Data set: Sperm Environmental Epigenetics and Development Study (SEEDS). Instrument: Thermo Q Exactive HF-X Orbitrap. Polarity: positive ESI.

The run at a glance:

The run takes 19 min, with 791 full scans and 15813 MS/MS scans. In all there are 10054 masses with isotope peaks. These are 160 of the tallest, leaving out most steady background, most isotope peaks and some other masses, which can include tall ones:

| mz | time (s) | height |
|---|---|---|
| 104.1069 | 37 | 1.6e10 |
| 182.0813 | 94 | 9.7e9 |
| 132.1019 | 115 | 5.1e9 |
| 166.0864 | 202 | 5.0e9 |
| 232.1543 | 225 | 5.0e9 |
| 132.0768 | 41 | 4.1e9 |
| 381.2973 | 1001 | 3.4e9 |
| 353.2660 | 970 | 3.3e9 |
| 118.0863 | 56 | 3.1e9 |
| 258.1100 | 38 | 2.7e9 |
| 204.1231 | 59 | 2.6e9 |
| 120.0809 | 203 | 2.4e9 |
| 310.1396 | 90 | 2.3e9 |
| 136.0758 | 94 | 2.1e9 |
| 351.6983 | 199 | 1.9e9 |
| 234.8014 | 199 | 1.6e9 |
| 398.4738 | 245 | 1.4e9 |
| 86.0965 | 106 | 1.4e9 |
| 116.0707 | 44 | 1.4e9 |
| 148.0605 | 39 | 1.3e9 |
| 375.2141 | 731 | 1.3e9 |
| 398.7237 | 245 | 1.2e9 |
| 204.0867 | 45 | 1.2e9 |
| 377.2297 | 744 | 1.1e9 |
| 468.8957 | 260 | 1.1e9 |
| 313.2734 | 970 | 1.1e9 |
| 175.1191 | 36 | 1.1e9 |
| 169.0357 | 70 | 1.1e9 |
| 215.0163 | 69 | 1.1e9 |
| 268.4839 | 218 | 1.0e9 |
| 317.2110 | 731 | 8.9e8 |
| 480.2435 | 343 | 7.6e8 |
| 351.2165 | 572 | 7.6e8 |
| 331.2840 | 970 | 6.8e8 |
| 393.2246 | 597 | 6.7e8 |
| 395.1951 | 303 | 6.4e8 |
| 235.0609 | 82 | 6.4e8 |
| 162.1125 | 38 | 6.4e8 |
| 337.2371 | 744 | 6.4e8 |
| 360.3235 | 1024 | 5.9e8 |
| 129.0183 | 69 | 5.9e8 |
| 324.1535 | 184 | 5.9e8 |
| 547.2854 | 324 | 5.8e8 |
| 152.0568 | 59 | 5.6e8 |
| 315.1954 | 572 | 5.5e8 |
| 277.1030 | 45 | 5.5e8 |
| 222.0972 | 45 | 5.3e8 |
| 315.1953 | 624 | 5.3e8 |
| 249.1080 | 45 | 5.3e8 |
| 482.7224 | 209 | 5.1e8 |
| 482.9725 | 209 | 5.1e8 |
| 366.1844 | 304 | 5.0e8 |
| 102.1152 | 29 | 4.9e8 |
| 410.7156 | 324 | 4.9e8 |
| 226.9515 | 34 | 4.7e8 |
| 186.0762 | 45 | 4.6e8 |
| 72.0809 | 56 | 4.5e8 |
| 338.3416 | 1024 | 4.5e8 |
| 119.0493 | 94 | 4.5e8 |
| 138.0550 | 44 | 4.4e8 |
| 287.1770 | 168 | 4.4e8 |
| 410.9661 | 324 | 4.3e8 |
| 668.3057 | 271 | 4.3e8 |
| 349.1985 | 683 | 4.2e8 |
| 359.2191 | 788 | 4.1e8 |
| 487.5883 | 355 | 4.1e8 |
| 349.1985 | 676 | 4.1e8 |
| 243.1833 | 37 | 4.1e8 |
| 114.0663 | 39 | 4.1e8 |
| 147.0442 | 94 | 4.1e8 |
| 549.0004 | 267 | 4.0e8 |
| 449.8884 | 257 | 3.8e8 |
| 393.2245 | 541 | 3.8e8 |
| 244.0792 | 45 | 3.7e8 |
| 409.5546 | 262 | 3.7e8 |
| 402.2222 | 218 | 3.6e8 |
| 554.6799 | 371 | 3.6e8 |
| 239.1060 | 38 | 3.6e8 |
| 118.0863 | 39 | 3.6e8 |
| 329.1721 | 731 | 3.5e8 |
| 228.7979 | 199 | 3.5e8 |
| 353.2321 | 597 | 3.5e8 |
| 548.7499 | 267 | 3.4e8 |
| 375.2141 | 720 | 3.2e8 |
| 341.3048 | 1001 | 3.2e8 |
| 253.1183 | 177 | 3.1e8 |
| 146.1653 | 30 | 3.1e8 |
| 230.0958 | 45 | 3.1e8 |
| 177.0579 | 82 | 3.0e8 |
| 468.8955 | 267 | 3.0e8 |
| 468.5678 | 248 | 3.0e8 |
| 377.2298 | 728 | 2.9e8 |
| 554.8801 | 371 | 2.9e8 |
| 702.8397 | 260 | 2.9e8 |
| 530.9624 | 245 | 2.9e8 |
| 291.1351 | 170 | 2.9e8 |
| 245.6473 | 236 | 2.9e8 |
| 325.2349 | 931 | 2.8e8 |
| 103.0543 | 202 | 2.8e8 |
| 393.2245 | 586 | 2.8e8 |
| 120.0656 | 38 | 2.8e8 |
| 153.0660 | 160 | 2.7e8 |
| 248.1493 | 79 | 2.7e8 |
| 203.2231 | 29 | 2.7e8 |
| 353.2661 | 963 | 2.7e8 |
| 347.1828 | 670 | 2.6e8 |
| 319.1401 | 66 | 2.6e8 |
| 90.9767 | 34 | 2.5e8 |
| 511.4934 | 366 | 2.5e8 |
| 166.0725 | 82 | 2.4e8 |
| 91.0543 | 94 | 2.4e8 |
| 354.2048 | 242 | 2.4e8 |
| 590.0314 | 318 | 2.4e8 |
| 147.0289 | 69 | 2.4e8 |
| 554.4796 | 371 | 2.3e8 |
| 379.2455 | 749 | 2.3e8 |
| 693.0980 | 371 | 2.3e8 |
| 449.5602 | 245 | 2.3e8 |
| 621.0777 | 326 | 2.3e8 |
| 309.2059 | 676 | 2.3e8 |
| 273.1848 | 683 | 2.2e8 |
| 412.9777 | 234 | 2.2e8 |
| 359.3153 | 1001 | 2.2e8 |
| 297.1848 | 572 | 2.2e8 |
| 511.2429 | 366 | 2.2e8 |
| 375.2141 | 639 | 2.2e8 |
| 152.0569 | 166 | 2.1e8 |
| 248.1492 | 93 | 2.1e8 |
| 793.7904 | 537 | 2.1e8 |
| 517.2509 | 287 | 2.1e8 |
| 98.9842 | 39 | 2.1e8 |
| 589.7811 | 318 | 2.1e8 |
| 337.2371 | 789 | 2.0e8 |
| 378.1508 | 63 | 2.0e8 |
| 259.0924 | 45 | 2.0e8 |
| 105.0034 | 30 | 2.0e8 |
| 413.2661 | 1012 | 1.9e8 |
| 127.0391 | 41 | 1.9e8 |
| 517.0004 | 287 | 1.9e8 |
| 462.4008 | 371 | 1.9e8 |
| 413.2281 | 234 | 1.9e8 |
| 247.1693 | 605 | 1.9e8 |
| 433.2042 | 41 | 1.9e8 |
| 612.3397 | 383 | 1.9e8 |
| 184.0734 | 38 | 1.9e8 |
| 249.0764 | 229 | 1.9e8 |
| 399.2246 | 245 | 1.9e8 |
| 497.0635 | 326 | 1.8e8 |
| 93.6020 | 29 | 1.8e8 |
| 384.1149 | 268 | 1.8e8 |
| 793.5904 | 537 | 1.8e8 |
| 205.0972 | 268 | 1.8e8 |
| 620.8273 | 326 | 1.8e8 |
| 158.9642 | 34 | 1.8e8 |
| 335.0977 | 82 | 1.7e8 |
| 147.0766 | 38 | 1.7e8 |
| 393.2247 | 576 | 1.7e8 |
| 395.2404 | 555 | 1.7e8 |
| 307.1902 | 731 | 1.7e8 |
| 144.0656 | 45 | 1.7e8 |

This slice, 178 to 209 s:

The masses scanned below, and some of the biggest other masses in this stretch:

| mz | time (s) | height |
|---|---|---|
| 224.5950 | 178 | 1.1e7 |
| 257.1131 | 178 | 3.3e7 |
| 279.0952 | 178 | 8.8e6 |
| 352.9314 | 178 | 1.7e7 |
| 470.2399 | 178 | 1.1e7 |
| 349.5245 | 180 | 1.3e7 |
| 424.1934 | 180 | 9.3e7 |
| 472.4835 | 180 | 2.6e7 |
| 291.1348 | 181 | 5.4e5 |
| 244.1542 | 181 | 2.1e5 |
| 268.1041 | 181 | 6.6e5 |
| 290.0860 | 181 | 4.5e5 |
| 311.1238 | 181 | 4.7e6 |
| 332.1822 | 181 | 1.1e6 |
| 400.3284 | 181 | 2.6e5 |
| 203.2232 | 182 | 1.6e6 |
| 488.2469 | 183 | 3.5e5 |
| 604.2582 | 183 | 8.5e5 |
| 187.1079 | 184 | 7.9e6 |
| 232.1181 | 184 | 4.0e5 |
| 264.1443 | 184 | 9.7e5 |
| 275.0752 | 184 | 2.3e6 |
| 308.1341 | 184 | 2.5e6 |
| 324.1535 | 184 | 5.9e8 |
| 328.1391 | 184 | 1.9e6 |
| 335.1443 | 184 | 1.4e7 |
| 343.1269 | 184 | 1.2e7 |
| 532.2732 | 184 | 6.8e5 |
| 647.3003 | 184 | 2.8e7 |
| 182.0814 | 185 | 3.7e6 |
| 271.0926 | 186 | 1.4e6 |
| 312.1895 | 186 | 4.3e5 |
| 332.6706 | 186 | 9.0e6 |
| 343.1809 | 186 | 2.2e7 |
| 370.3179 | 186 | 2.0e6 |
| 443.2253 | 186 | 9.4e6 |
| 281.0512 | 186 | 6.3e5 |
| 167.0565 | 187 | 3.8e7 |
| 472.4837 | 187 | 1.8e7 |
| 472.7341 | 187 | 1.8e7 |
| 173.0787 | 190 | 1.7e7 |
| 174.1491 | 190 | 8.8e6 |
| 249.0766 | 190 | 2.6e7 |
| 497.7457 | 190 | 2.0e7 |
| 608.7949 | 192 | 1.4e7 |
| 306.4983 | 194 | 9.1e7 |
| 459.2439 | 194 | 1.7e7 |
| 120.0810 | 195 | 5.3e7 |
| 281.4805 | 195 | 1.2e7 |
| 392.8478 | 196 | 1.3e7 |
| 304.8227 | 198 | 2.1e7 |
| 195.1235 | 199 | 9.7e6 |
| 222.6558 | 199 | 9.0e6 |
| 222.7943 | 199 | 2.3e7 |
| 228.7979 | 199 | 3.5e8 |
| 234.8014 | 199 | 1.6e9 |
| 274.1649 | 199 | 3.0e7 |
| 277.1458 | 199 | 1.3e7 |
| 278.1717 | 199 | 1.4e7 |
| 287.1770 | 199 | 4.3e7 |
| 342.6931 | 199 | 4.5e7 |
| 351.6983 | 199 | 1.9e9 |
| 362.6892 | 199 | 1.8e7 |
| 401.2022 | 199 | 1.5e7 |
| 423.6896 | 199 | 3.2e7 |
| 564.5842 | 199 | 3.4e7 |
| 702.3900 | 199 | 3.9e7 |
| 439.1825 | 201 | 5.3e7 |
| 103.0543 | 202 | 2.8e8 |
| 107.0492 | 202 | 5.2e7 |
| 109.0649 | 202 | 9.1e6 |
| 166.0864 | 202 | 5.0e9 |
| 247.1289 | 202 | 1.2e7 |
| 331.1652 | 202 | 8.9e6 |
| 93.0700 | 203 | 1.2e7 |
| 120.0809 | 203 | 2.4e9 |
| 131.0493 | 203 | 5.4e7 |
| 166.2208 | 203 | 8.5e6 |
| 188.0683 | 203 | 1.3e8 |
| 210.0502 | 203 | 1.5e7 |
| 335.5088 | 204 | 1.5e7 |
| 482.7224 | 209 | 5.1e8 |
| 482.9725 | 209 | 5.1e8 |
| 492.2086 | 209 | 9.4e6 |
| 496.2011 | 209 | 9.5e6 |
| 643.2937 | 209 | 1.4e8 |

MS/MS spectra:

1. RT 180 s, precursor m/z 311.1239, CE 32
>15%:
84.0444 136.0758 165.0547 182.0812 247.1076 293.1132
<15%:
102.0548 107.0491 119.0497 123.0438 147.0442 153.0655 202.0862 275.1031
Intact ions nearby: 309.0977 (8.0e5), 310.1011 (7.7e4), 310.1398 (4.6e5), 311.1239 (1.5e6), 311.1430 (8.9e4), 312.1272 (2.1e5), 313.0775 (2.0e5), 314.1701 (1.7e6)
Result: Neutral formula C14H18N2O6 ([M+H]+); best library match alpha-Glutamyl-Tyrosine, SMILES NC(CCC(=O)O)C(O)=NC(Cc1ccc(O)cc1)C(=O)O. (Carboxylic acids and derivatives).
Annotated peaks:
- m/z 84.0444 C4H6NO+
- m/z 102.0548 C4H8NO2+ (piece *C(N)CCC(=O)O)
- m/z 136.0758 C8H10NO+ tyrosine immonium
- m/z 153.0655 C7H9N2O2+
- m/z 165.0547 C9H9O3+ (piece *C(Cc1ccc(O)cc1)C(=O)O)
- m/z 182.0812 C9H12NO3+
- m/z 202.0862 C12H12NO2+
- m/z 247.1076 C13H15N2O3+ loss of CH2O2 + H2O
- m/z 293.1132 C14H17N2O5+ loss of H2O

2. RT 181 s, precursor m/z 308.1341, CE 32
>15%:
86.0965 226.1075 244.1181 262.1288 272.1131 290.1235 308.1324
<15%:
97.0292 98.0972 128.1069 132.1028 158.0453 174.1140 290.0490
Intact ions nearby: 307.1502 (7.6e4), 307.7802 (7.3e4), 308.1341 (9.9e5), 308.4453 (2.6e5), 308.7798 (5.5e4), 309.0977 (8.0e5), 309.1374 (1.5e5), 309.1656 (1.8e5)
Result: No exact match. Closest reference: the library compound, CC(C)CC(NC(C=O)C(O)C(O)C(O)CO)C(=O)O ([M+H]+ 294.1547), shifted by +13.9793 (+O -H2). Likely C12H21NO8, observed as [M+H]+. The formula is firmer than the structure.
Annotated peaks:
- m/z 86.0965 C5H12N+
- m/z 97.0292 C5H5O2+
- m/z 128.1069 C7H14NO+
- m/z 132.1028 C6H14NO2+
- m/z 158.0453 C6H8NO4+
- m/z 226.1075 C11H16NO4+
- m/z 244.1181 C11H18NO5+ loss of CH2O2 + H2O
- m/z 262.1288 C11H20NO6+ loss of CH2O2
- m/z 272.1131 C12H18NO6+ loss of 2 H2O
- m/z 290.1235 C12H20NO7+ loss of H2O
- m/z 308.1324 C12H22NO8+ precursor

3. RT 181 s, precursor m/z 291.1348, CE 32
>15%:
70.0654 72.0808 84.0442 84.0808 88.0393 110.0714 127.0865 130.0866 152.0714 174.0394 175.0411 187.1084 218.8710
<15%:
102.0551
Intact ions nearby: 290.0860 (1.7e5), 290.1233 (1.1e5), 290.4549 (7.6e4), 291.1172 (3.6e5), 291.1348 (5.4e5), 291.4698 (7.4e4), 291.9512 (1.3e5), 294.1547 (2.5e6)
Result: Small ions: 130.0866 C6H12NO2+, 127.0865 C6H11N2O+, 110.0714 C5H8N3+, 102.0551 C4H8NO2+, 88.0393 C3H6NO2+, 84.0808 C5H10N+, 84.0442 C4H6NO+, 72.0808 C4H10N+, 70.0654 C4H8N+. Often a marker: 110.0714 (histidine immonium), 84.0808 (lysine or pipecolate immonium), 84.0442 (glutamate or glutamine fragment); isomers are possible. No confident formula. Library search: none. The spectrum may be mixed.

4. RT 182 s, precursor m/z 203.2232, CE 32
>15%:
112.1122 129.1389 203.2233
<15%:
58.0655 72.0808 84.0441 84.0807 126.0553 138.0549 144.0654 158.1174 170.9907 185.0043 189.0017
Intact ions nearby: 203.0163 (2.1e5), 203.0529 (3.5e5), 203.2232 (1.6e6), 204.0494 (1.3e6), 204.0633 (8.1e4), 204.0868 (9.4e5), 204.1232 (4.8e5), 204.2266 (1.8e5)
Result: [M+H]+ of Spermine (C10H26N4); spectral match. NCCCNCCCCNCCCN. Class: Organic nitrogen compounds / Organonitrogen compounds.
Annotated peaks:
- m/z 58.0655 C3H8N+
- m/z 72.0808 C4H10N+
- m/z 84.0807 C5H10N+
- m/z 129.1389 C7H17N2+ (piece *CCCCNCCCN)
- m/z 203.2233 C10H27N4+ precursor

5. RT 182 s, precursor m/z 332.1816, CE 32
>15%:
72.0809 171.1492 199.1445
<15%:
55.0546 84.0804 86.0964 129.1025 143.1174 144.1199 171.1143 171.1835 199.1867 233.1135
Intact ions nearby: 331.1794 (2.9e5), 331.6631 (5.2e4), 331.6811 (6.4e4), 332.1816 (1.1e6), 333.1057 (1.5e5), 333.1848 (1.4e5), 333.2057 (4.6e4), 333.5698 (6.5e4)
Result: Likely formula C14H25N3O6 ([M+H]+, ion C14H26N3O6+). Confidence 1.00. Likely class: Polypeptides.
Possible structures for C14H25N3O6 [M+H]+ (probability):
- Val-Val-Asp, CC(C)C(N)C(=O)NC(C(=O)NC(CC(=O)O)C(=O)O)C(C)C 48%
- something else 52%
Annotated peaks:
- m/z 55.0546 C4H7+
- m/z 72.0809 C4H10N+
- m/z 86.0964 C5H12N+
- m/z 143.1174 C7H15N2O+
- m/z 171.1492 C9H19N2O+
- m/z 199.1445 C10H19N2O2+
- m/z 233.1135 C9H17N2O5+ loss of C5H9NO

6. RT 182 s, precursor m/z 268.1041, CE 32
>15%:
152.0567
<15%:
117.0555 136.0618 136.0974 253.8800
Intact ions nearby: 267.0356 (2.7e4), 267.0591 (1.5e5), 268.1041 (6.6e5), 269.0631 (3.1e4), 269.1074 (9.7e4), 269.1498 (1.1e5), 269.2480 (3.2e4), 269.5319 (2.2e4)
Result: Likely formula C10H13N5O4 ([M+H]+, ion C10H14N5O4+). Confidence 0.78. Likely class: Purine nucleosides.
Possible structures for C10H13N5O4 [M+H]+ (probability):
- 2'-Deoxyguanosine, N=c1nc(O)c2ncn(C3CC(O)C(CO)O3)c2[nH]1 39%
- Oxetanocin G, N=c1nc(O)c2ncn(C3OC(CO)C3CO)c2[nH]1 9%
- 8-Oxo-2-deoxyadenosine, Nc1ncnc2c1[nH]c(=O)n2C1CC(O)C(CO)O1 7%
- something else 45%
Annotated peaks:
- m/z 136.0618 C5H6N5+
- m/z 152.0567 C5H6N5O+

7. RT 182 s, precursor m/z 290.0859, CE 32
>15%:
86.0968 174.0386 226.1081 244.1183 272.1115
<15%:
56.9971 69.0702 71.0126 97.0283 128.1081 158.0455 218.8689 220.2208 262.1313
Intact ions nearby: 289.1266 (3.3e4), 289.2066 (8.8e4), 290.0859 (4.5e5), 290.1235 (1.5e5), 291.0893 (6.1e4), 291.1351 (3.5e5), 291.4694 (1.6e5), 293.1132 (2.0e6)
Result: Elutes with scan 6, and together they fit one molecule, C10H13N5O4, as [M+H]+ there and [M+Na]+ here. That would make the ion C10H13N5NaO4+.

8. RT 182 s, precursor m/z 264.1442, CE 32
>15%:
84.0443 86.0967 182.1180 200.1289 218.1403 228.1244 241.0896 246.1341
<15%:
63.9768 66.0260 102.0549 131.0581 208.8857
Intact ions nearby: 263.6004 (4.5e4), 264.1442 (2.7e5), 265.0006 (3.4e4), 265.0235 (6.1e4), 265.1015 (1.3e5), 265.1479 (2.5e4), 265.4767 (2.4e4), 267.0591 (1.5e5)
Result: Likely formula C11H21NO6 ([M+H]+, ion C11H22NO6+). Confidence 0.93. Likely class: Carboxylic acids and derivatives.
Possible structures for C11H21NO6 [M+H]+ (probability):
- CC(C)CC(NCC(=O)C(O)C(O)CO)C(=O)O 19%
- CC(C)CC(NCC1(O)OCC(O)C1O)C(=O)O (in silico) 11%
- CCC(C)C(NCC(=O)C(O)C(O)CO)C(=O)O 4%
- something else 66%
Annotated peaks:
- m/z 84.0443 C4H6NO+
- m/z 86.0967 C5H12N+
- m/z 102.0549 C4H8NO2+
- m/z 182.1180 C10H16NO2+
- m/z 200.1289 C10H18NO3+ loss of CH2O2 + H2O
- m/z 246.1341 C11H20NO5+ loss of H2O

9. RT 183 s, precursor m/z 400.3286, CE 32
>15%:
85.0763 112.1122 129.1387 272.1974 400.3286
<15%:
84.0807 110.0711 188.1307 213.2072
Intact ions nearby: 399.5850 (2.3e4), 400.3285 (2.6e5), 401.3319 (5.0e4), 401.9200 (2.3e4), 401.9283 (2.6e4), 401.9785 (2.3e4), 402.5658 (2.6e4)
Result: Small ions: 129.1387 C7H17N2+, 112.1122 C7H14N+, 110.0711 C5H8N3+, 85.0763 C4H9N2+, 84.0807 C5H10N+. Ranked ion formulas (unconfirmed): C20H42N5O3+, score 0.10. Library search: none.

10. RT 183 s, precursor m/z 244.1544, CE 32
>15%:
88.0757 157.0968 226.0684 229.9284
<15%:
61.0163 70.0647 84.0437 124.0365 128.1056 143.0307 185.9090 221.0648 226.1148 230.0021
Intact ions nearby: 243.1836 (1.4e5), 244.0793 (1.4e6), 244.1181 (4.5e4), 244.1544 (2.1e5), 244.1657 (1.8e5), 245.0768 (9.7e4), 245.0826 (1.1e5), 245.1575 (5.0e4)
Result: Tentative composition C12H22NO4+. The spectrum may be mixed.

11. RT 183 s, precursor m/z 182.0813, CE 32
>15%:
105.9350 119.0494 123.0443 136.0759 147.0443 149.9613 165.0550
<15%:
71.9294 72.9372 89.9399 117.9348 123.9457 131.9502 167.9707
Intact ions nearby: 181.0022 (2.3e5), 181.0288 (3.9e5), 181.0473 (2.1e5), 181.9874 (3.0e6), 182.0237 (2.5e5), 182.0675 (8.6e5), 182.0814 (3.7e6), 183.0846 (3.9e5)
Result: C9H11NO3, seen as [M+H]+; assigned to Tyrosine, NC(Cc1ccc(O)cc1)C(=O)O. Confidence 0.99. Likely class: Carboxylic acids and derivatives.
Possible structures for C9H11NO3 [M+H]+ (probability):
- Tyrosine, NC(Cc1ccc(O)cc1)C(=O)O 99%
- something else 1%
Annotated peaks:
- m/z 119.0494 C8H7O+ loss of CH5NO2
- m/z 123.0443 C7H7O2+ loss of C2H5NO
- m/z 136.0759 C8H10NO+ tyrosine immonium
- m/z 147.0443 C9H7O2+ loss of H2O + NH3
- m/z 165.0550 C9H9O3+ loss of NH3

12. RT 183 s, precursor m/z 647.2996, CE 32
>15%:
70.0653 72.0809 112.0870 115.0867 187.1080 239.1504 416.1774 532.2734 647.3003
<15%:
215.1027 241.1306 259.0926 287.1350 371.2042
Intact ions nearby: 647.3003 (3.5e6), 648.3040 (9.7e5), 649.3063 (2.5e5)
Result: Likely formula C25H42N8O12 ([M+H]+, ion C25H43N8O12+). Confidence 0.99. Likely class: Polypeptides.
Possible structures for C25H42N8O12 [M+H]+ (probability):
- CC(C)C(NC(=O)C(N)CC(=O)O)C(=O)NC(CCCNC(=N)N)C(=O)NC(CCC(=O)O)C(=O)NC(CCC(=O)O)C(=O)O (in silico) 20%
- something else 80%
Annotated peaks:
- m/z 70.0653 C4H8N+
- m/z 72.0809 C4H10N+
- m/z 112.0870 C5H10N3+
- m/z 115.0867 C5H11N2O+
- m/z 187.1080 C8H15N2O3+
- m/z 215.1027 C9H15N2O4+
- m/z 239.1504 C11H19N4O2+
- m/z 241.1306 C10H17N4O3+
- m/z 259.0926 C10H15N2O6+
- m/z 532.2734 C21H38N7O9+
- m/z 647.3003 C25H43N8O12+ precursor

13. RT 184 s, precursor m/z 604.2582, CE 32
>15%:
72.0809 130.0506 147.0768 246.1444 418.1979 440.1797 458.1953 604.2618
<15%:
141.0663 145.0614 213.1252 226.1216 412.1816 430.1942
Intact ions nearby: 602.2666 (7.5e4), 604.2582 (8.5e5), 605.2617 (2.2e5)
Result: Likely formula C23H37N7O12 ([M+H]+, ion C23H38N7O12+). Confidence 0.97. Likely class: Polypeptides.
Annotated peaks:
- m/z 72.0809 C4H10N+
- m/z 130.0506 C5H8NO3+
- m/z 141.0663 C6H9N2O2+
- m/z 145.0614 C5H9N2O3+
- m/z 147.0768 C5H11N2O3+
- m/z 226.1216 C13H14N4+•
- m/z 246.1444 C10H20N3O4+
- m/z 412.1816 C16H30NO11+
- m/z 418.1979 C21H28N3O6+
- m/z 430.1942 C17H28N5O8+
- m/z 604.2618 C23H38N7O12+ precursor

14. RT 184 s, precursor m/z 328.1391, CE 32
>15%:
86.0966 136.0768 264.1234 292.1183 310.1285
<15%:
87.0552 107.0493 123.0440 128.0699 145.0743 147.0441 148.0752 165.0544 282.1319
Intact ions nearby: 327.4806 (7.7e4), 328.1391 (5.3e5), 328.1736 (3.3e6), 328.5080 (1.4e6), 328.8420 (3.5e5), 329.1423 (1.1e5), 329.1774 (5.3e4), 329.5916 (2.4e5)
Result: Likely formula C15H21NO7 ([M+H]+, ion C15H22NO7+). Confidence 0.95.
Annotated peaks:
- m/z 86.0966 C5H12N+
- m/z 107.0493 C7H7O+
- m/z 123.0440 C7H7O2+
- m/z 128.0699 C6H10NO2+
- m/z 136.0768 C8H10NO+
- m/z 147.0441 C9H7O2+
- m/z 148.0752 C9H10NO+
- m/z 165.0544 C9H9O3+
- m/z 264.1234 C14H18NO4+ loss of CH2O2 + H2O
- m/z 292.1183 C15H18NO5+ loss of 2 H2O
- m/z 310.1285 C15H20NO6+ loss of H2O

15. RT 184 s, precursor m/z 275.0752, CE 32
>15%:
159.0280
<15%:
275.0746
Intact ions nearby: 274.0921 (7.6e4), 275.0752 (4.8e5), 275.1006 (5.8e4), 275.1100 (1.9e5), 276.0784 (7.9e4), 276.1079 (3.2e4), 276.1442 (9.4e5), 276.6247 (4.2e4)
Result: Likely formula C10H12N4O4 ([M+Na]+, ion C10H12N4NaO4+). Confidence 0.73.
Possible structures for C10H12N4O4 [M+Na]+ (probability):
- Deoxyinosine, O=c1[nH]cnc2c1ncn2C1CC(O)C(CO)O1 48%
- O=c1[nH]cnc2c1ncn2C1OC(CO)CC1O 3%
- something else 49%
Annotated peaks:
- m/z 159.0280 C5H4N4NaO+
- m/z 275.0746 C10H12N4NaO4+ precursor

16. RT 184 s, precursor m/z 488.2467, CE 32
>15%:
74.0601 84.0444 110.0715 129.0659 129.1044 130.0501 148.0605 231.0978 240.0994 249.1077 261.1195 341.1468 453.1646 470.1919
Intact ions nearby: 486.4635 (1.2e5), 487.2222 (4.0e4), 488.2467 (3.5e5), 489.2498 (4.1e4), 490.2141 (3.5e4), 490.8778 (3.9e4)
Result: Likely formula C19H33N7O8 ([M+H]+, ion C19H34N7O8+). Confidence 0.93. Likely class: Polypeptides. A better scan would help confirm this.
Annotated peaks:
- m/z 74.0601 C3H8NO+
- m/z 84.0444 C4H6NO+
- m/z 110.0715 C5H8N3+
- m/z 129.0659 C5H9N2O2+
- m/z 130.0501 C5H8NO3+
- m/z 148.0605 C5H10NO4+
- m/z 231.0978 C9H15N2O5+
- m/z 240.0994 C11H10N7+
- m/z 249.1077 C9H17N2O6+
- m/z 261.1195 C9H17N4O5+
- m/z 341.1468 C14H21N4O6+

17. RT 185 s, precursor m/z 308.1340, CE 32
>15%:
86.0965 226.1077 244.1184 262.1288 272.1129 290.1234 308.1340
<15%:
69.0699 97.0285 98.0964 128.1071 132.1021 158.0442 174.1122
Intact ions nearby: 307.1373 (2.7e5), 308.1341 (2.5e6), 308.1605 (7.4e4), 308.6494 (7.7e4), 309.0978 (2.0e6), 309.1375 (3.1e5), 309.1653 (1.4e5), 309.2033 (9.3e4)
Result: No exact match. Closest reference: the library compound, CC(C)CC(NC(C=O)C(O)C(O)C(O)CO)C(=O)O ([M+H]+ 294.1547), shifted by +13.9793 (+O -H2). So [M+H]+ of C12H21NO8. Likely change: CH2 oxidized to a carbonyl. The link is tentative.
Annotated peaks:
- m/z 86.0965 C5H12N+
- m/z 97.0285 C5H5O2+
- m/z 128.1071 C7H14NO+
- m/z 132.1021 C6H14NO2+
- m/z 158.0442 C6H8NO4+
- m/z 174.1122 C8H16NO3+
- m/z 226.1077 C11H16NO4+
- m/z 244.1184 C11H18NO5+ loss of CH2O2 + H2O
- m/z 262.1288 C11H20NO6+ loss of CH2O2
- m/z 272.1129 C12H18NO6+ loss of 2 H2O
- m/z 290.1234 C12H20NO7+ loss of H2O
- m/z 308.1340 C12H22NO8+ precursor

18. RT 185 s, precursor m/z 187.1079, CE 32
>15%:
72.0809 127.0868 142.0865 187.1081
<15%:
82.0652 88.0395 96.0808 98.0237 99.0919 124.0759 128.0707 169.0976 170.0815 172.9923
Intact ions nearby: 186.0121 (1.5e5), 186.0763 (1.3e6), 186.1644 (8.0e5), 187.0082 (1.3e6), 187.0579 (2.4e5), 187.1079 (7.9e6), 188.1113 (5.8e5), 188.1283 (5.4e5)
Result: Comes out with scan 12, which has this ion among its fragments, so it may be a piece formed before the scan. Going by this scan only: The ion is C8H15N2O3+. Confidence 0.99. Likely class: Carboxylic acids and derivatives.
Annotated peaks:
- m/z 72.0809 C4H10N+
- m/z 82.0652 C5H8N+
- m/z 88.0395 C3H6NO2+ loss of C5H9NO
- m/z 96.0808 C6H10N+ loss of C2H5NO3
- m/z 98.0237 C4H4NO2+ loss of C4H11NO
- m/z 99.0919 C5H11N2+ loss of C3H4O3
- m/z 124.0759 C7H10NO+ loss of CH5NO2
- m/z 127.0868 C6H11N2O+ loss of C2H4O2
- m/z 128.0707 C6H10NO2+ loss of C2H5NO
- m/z 142.0865 C7H12NO2+ loss of CH3NO
- m/z 169.0976 C8H13N2O2+ loss of H2O
- m/z 170.0815 C8H12NO3+ loss of NH3
- m/z 187.1081 C8H15N2O3+ precursor

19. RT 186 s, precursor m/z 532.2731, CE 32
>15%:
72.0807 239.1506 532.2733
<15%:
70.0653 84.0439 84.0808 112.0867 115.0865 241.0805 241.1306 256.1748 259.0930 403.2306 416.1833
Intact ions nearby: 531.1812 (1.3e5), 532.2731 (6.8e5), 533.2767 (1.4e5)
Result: Appears at about the same time as scan 12, which has this ion among its fragments, so it may be a piece broken off in the ion source. Without that clue: Likely formula C21H37N7O9 ([M+H]+, ion C21H38N7O9+). Confidence 0.98. Likely class: Polypeptides.
Possible structures for C21H37N7O9 [M+H]+ (probability):
- CC(C)C(N)C(=O)NC(CCCNC(=N)N)C(=O)NC(CCC(=O)O)C(=O)NC(CCC(=O)O)C(=O)O (in silico) 13%
- something else 87%
Annotated peaks:
- m/z 70.0653 C4H8N+
- m/z 72.0807 C4H10N+
- m/z 84.0439 C4H6NO+
- m/z 84.0808 C5H10N+
- m/z 112.0867 C5H10N3+
- m/z 115.0865 C5H11N2O+
- m/z 239.1506 C11H19N4O2+
- m/z 241.1306 C10H17N4O3+
- m/z 259.0930 C10H15N2O6+
- m/z 403.2306 C16H31N6O6+
- m/z 532.2733 C21H38N7O9+ precursor

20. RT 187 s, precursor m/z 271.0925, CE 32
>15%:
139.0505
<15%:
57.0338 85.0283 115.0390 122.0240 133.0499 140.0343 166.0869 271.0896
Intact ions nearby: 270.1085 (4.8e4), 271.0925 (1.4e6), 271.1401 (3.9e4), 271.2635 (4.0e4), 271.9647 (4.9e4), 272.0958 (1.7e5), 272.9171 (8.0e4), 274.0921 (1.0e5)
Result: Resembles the [M+H]+ spectrum of 5-Methyluridine (Cc1cn(C2OC(CO)C(O)C2O)c(=O)[nH]c1=O, m/z 259.0925); the precursor differs by +C. Formula C11H14N2O6, [M+H]+. The scaffold is a hypothesis.
Annotated peaks:
- m/z 57.0338 C3H5O+
- m/z 85.0283 C4H5O2+
- m/z 115.0390 C5H7O3+
- m/z 122.0240 C6H4NO2+
- m/z 133.0499 C5H9O4+
- m/z 139.0505 C6H7N2O2+
- m/z 271.0896 C11H15N2O6+ precursor

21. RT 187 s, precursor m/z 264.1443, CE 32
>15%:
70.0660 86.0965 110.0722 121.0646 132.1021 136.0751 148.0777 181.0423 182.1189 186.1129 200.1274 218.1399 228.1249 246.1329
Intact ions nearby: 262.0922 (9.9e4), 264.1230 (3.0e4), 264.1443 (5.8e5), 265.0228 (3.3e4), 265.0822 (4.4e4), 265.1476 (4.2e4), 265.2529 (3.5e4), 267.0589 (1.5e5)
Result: Likely formula C11H21NO6 ([M+H]+, ion C11H22NO6+). Confidence 0.95. Likely class: Carboxylic acids and derivatives.
Annotated peaks:
- m/z 70.0660 C4H8N+
- m/z 86.0965 C5H12N+
- m/z 121.0646 C8H9O+
- m/z 132.1021 C6H14NO2+
- m/z 136.0751 C8H10NO+
- m/z 186.1129 C9H16NO3+ loss of C2H6O3
- m/z 200.1274 C10H18NO3+ loss of CH2O2 + H2O
- m/z 246.1329 C11H20NO5+ loss of H2O

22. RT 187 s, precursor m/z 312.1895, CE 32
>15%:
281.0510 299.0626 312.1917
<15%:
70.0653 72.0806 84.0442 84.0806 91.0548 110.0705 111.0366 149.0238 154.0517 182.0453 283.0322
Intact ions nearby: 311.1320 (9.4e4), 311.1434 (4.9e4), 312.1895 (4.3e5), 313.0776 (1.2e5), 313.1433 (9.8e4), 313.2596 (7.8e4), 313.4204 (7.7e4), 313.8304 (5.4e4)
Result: Small ions: 91.0548 C7H7+, 84.0806 C5H10N+, 84.0442 C4H6NO+, 72.0806 C4H10N+, 70.0653 C4H8N+. No confident formula. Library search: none.

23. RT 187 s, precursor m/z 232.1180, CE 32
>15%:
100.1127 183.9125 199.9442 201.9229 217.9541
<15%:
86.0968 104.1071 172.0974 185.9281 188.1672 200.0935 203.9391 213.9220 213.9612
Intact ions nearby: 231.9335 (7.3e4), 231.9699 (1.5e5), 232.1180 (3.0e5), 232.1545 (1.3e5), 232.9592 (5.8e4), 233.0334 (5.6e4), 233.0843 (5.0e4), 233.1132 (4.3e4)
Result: Tentative composition C10H18NO5+. The call may need more than this one scan. Much of the strong signal is not assigned to this ion. The spectrum may be mixed.

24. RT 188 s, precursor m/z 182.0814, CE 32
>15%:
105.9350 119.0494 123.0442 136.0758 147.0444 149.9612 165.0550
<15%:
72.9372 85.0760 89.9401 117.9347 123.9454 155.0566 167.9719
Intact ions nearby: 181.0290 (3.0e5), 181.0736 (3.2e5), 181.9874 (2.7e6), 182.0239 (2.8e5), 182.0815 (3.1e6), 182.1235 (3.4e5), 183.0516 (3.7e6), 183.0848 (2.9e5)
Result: C9H11NO3, seen as [M+H]+; assigned to Tyrosine, NC(Cc1ccc(O)cc1)C(=O)O. Confidence 0.98. Likely class: Carboxylic acids and derivatives.
Possible structures for C9H11NO3 [M+H]+ (probability):
- Tyrosine, NC(Cc1ccc(O)cc1)C(=O)O 98%
- something else 2%
Annotated peaks:
- m/z 119.0494 C8H7O+ loss of CH5NO2
- m/z 123.0442 C7H7O2+ loss of C2H5NO
- m/z 136.0758 C8H10NO+ tyrosine immonium
- m/z 147.0444 C9H7O2+ loss of H2O + NH3
- m/z 165.0550 C9H9O3+ loss of NH3

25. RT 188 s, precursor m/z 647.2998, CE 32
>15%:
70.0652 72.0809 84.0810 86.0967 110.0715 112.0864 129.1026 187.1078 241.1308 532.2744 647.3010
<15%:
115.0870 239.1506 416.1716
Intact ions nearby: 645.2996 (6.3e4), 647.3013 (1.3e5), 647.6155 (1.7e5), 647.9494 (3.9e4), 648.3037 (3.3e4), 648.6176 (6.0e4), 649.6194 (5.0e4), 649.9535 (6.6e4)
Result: Likely formula C25H42N8O12 ([M+H]+, ion C25H43N8O12+). Confidence 0.95. Likely class: Polypeptides.
Possible structures for C25H42N8O12 [M+H]+ (probability):
- CC(C)C(NC(=O)C(N)CC(=O)O)C(=O)NC(CCCNC(=N)N)C(=O)NC(CCC(=O)O)C(=O)NC(CCC(=O)O)C(=O)O (in silico) 20%
- something else 80%
Annotated peaks:
- m/z 70.0652 C4H8N+
- m/z 72.0809 C4H10N+
- m/z 84.0810 C5H10N+
- m/z 86.0967 C5H12N+
- m/z 110.0715 C5H8N3+
- m/z 112.0864 C5H10N3+
- m/z 115.0870 C5H11N2O+
- m/z 129.1026 C6H13N2O+
- m/z 187.1078 C8H15N2O3+
- m/z 239.1506 C11H19N4O2+
- m/z 647.3010 C25H43N8O12+ precursor

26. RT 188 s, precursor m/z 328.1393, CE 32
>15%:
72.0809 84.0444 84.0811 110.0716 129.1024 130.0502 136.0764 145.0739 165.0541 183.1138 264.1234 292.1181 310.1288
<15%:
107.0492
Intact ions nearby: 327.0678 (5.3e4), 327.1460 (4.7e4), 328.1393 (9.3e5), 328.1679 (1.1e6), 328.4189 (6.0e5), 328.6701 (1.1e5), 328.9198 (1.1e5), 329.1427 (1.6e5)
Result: Likely formula C15H21NO7 ([M+H]+, ion C15H22NO7+). Confidence 0.84. The spectrum may be mixed.
Annotated peaks:
- m/z 72.0809 C4H10N+
- m/z 84.0444 C4H6NO+
- m/z 84.0811 C5H10N+
- m/z 107.0492 C7H7O+
- m/z 130.0502 C5H8NO3+
- m/z 136.0764 C8H10NO+
- m/z 165.0541 C9H9O3+
- m/z 264.1234 C14H18NO4+ loss of CH2O2 + H2O
- m/z 292.1181 C15H18NO5+ loss of 2 H2O
- m/z 310.1288 C15H20NO6+ loss of H2O

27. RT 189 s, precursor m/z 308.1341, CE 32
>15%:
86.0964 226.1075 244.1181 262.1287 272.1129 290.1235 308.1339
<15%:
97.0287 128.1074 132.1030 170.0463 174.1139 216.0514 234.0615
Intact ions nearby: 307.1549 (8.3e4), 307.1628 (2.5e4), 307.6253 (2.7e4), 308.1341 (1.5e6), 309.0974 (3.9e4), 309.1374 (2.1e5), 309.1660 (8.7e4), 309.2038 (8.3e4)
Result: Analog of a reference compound (CC(C)CC(NC(C=O)C(O)C(O)C(O)CO)C(=O)O); mass difference +13.9793, +O -H2. Formula C12H21NO8, [M+H]+. Suggests CH2 oxidized to a carbonyl. The formula is firmer than the structure.
Annotated peaks:
- m/z 86.0964 C5H12N+
- m/z 97.0287 C5H5O2+
- m/z 128.1074 C7H14NO+
- m/z 132.1030 C6H14NO2+
- m/z 226.1075 C11H16NO4+
- m/z 234.0615 C8H12NO7+ loss of C4H10O
- m/z 244.1181 C11H18NO5+ loss of CH2O2 + H2O
- m/z 262.1287 C11H20NO6+ loss of CH2O2
- m/z 272.1129 C12H18NO6+ loss of 2 H2O
- m/z 290.1235 C12H20NO7+ loss of H2O
- m/z 308.1339 C12H22NO8+ precursor

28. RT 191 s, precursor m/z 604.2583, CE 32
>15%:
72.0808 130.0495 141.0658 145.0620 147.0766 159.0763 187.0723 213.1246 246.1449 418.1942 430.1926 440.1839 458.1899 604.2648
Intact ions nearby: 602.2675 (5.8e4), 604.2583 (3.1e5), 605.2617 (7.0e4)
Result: Likely formula C23H37N7O12 ([M+H]+, ion C23H38N7O12+). Confidence 0.97. Likely class: Polypeptides.
Annotated peaks:
- m/z 72.0808 C4H10N+
- m/z 130.0495 C5H8NO3+
- m/z 141.0658 C6H9N2O2+
- m/z 147.0766 C5H11N2O3+
- m/z 159.0763 C6H11N2O3+
- m/z 213.1246 C10H17N2O3+
- m/z 246.1449 C10H20N3O4+
- m/z 418.1942 C16H28N5O8+
- m/z 604.2648 C23H38N7O12+ precursor

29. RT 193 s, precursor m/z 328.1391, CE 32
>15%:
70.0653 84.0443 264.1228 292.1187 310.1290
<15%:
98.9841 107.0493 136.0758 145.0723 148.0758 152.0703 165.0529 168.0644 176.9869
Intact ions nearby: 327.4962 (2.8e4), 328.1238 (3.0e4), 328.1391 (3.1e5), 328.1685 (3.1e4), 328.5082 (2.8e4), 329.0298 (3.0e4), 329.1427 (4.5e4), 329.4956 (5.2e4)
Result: Likely formula C15H21NO7 ([M+H]+, ion C15H22NO7+). Confidence 0.78.
Annotated peaks:
- m/z 70.0653 C4H8N+
- m/z 84.0443 C4H6NO+
- m/z 107.0493 C7H7O+
- m/z 136.0758 C8H10NO+
- m/z 148.0758 C9H10NO+
- m/z 152.0703 C8H10NO2+
- m/z 264.1228 C14H18NO4+ loss of CH2O2 + H2O
- m/z 292.1187 C15H18NO5+ loss of 2 H2O
- m/z 310.1290 C15H20NO6+ loss of H2O

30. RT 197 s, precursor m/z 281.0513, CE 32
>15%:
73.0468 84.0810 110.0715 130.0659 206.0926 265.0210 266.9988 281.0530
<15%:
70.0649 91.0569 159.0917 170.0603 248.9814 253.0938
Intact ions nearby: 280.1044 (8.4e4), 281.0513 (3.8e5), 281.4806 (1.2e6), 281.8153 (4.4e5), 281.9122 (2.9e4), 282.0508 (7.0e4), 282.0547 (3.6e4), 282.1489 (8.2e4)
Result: Likely siloxane background ion. A better scan would help confirm this. Confidence 0.93. The spectrum may be mixed.

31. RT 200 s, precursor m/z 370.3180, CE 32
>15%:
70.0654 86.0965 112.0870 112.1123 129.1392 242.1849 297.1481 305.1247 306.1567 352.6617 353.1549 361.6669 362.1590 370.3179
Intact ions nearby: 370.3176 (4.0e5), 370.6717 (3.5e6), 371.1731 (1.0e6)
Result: Small ions: 129.1392 C7H17N2+, 112.1123 C7H14N+, 112.0870 C5H10N3+, 86.0965 C5H12N+, 70.0654 C4H8N+. Often a marker: 86.0965 (leucine or isoleucine immonium), 70.0654 (proline immonium); isomers are possible. No confident formula. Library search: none. The spectrum may be mixed.

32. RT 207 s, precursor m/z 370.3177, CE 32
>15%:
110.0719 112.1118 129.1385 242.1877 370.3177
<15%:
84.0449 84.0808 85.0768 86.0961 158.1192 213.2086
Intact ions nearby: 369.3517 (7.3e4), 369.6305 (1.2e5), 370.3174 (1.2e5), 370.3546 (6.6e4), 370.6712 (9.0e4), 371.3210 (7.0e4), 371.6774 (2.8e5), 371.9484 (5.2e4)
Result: Small ions: 129.1385 C7H17N2+, 112.1118 C7H14N+, 86.0961 C5H12N+, 84.0808 C5H10N+, 84.0449 C4H6NO+. Often a marker: 84.0808 (lysine or pipecolate immonium), 84.0449 (glutamate or glutamine fragment); isomers are possible. No confident formula. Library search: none. The spectrum may be mixed.

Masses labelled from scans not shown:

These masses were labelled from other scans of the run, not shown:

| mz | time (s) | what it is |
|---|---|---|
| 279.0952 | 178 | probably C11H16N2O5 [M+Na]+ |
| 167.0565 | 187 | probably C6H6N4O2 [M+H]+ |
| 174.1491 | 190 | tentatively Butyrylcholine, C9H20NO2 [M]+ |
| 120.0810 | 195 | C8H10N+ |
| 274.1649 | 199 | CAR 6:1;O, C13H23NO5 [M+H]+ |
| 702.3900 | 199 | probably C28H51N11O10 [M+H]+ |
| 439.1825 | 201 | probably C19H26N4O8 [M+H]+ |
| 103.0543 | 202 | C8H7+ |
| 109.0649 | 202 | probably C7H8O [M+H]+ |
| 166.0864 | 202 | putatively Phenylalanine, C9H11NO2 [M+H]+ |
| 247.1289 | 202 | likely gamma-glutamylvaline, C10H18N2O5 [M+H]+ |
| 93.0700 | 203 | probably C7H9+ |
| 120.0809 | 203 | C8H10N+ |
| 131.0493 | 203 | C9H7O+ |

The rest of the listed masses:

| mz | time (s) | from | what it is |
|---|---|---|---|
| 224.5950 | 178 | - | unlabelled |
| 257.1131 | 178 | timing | probably [M+H]+ of the molecule that gives 279.0952 (C11H16N2O5) |
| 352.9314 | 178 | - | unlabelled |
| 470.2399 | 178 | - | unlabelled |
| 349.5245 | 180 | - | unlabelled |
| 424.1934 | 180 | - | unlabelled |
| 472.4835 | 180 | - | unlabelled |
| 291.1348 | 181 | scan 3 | unlabelled |
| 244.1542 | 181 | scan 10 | tentatively C12H22NO4+ (the spectrum may be mixed) |
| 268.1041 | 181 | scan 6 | probably C10H13N5O4 [M+H]+ |
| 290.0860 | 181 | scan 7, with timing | probably [M+Na]+ of the molecule that gives 268.1041 (C10H13N5O4) |
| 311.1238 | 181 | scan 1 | putatively alpha-Glutamyl-Tyrosine, C14H18N2O6 [M+H]+ |
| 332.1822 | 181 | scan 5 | probably C14H25N3O6 [M+H]+ |
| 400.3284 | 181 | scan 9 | unlabelled |
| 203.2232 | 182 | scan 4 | putatively Spermine, C10H26N4 [M+H]+ |
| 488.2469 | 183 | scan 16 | probably C19H33N7O8 [M+H]+ |
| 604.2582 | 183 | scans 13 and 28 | probably C23H37N7O12 [M+H]+ |
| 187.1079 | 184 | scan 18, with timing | C8H15N2O3+, probably an in-source fragment of the molecule that gives 647.3003 (C25H42N8O12) |
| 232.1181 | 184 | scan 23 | tentatively C10H18NO5+ (the spectrum may be mixed) |
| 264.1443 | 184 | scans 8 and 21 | probably C11H21NO6 [M+H]+ |
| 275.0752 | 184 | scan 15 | probably C10H12N4O4 [M+Na]+ |
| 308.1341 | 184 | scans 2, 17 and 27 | probably C12H21NO8 [M+H]+ |
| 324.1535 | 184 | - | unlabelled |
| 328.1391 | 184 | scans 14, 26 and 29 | probably C15H21NO7 [M+H]+ |
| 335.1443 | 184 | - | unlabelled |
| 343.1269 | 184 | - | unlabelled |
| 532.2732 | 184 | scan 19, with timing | C21H38N7O9+, probably an in-source fragment of the molecule that gives 647.3003 (C25H42N8O12) |
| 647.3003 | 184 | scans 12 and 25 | probably C25H42N8O12 [M+H]+ |
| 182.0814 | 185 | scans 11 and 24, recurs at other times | Tyrosine, C9H11NO3 [M+H]+ (perhaps background, or a peak's tail) |
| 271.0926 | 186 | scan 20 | probably C11H14N2O6 [M+H]+ |
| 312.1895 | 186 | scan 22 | unlabelled |
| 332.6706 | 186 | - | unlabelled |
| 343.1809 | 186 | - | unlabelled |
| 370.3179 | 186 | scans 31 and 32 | unlabelled |
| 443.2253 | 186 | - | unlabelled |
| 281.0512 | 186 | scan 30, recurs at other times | probably a siloxane background ion (perhaps background, or a peak's tail) |
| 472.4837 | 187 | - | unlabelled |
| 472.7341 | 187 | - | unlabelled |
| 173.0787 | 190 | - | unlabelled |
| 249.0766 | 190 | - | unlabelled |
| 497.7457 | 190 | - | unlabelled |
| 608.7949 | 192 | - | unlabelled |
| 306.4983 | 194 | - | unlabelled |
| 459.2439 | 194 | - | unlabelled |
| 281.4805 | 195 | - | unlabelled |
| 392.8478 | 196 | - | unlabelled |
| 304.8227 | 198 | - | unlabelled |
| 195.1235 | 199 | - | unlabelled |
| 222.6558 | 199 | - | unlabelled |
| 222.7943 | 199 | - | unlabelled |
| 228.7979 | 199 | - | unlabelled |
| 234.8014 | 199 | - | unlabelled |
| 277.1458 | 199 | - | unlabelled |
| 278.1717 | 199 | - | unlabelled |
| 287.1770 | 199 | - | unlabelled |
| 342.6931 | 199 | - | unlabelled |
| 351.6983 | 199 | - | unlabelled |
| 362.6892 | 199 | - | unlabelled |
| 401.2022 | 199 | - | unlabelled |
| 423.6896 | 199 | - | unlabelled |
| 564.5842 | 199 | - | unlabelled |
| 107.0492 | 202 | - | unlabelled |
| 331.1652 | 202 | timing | probably [2M+H]+ of the molecule that gives 166.0864 (putatively Phenylalanine) |
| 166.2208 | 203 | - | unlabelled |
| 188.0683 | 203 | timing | probably [M+Na]+ of the molecule that gives 166.0864 (putatively Phenylalanine) |
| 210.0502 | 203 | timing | probably [M+2Na-H]+ of the molecule that gives 166.0864 (putatively Phenylalanine) |
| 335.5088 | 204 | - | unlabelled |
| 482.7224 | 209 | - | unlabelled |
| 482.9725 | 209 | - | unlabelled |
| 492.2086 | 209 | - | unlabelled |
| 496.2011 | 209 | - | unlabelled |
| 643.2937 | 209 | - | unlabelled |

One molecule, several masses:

- At 178 s, 2 masses probably come from one molecule, C11H16N2O5: 279.0952 [M+Na]+ and 257.1131 [M+H]+.
- At 181 s, 2 masses probably come from one molecule, C10H13N5O4: 268.1041 [M+H]+ and 290.0860 [M+Na]+.
- At 184 s, 3 masses probably come from one molecule, C25H42N8O12: 647.3003 [M+H]+, 187.1079 fragment and 532.2732 fragment.
- At 202 s, 4 masses probably come from one molecule, putatively Phenylalanine (C9H11NO2): 166.0864 [M+H]+, 188.0683 [M+Na]+, 210.0502 [M+2Na-H]+ and 331.1652 [2M+H]+.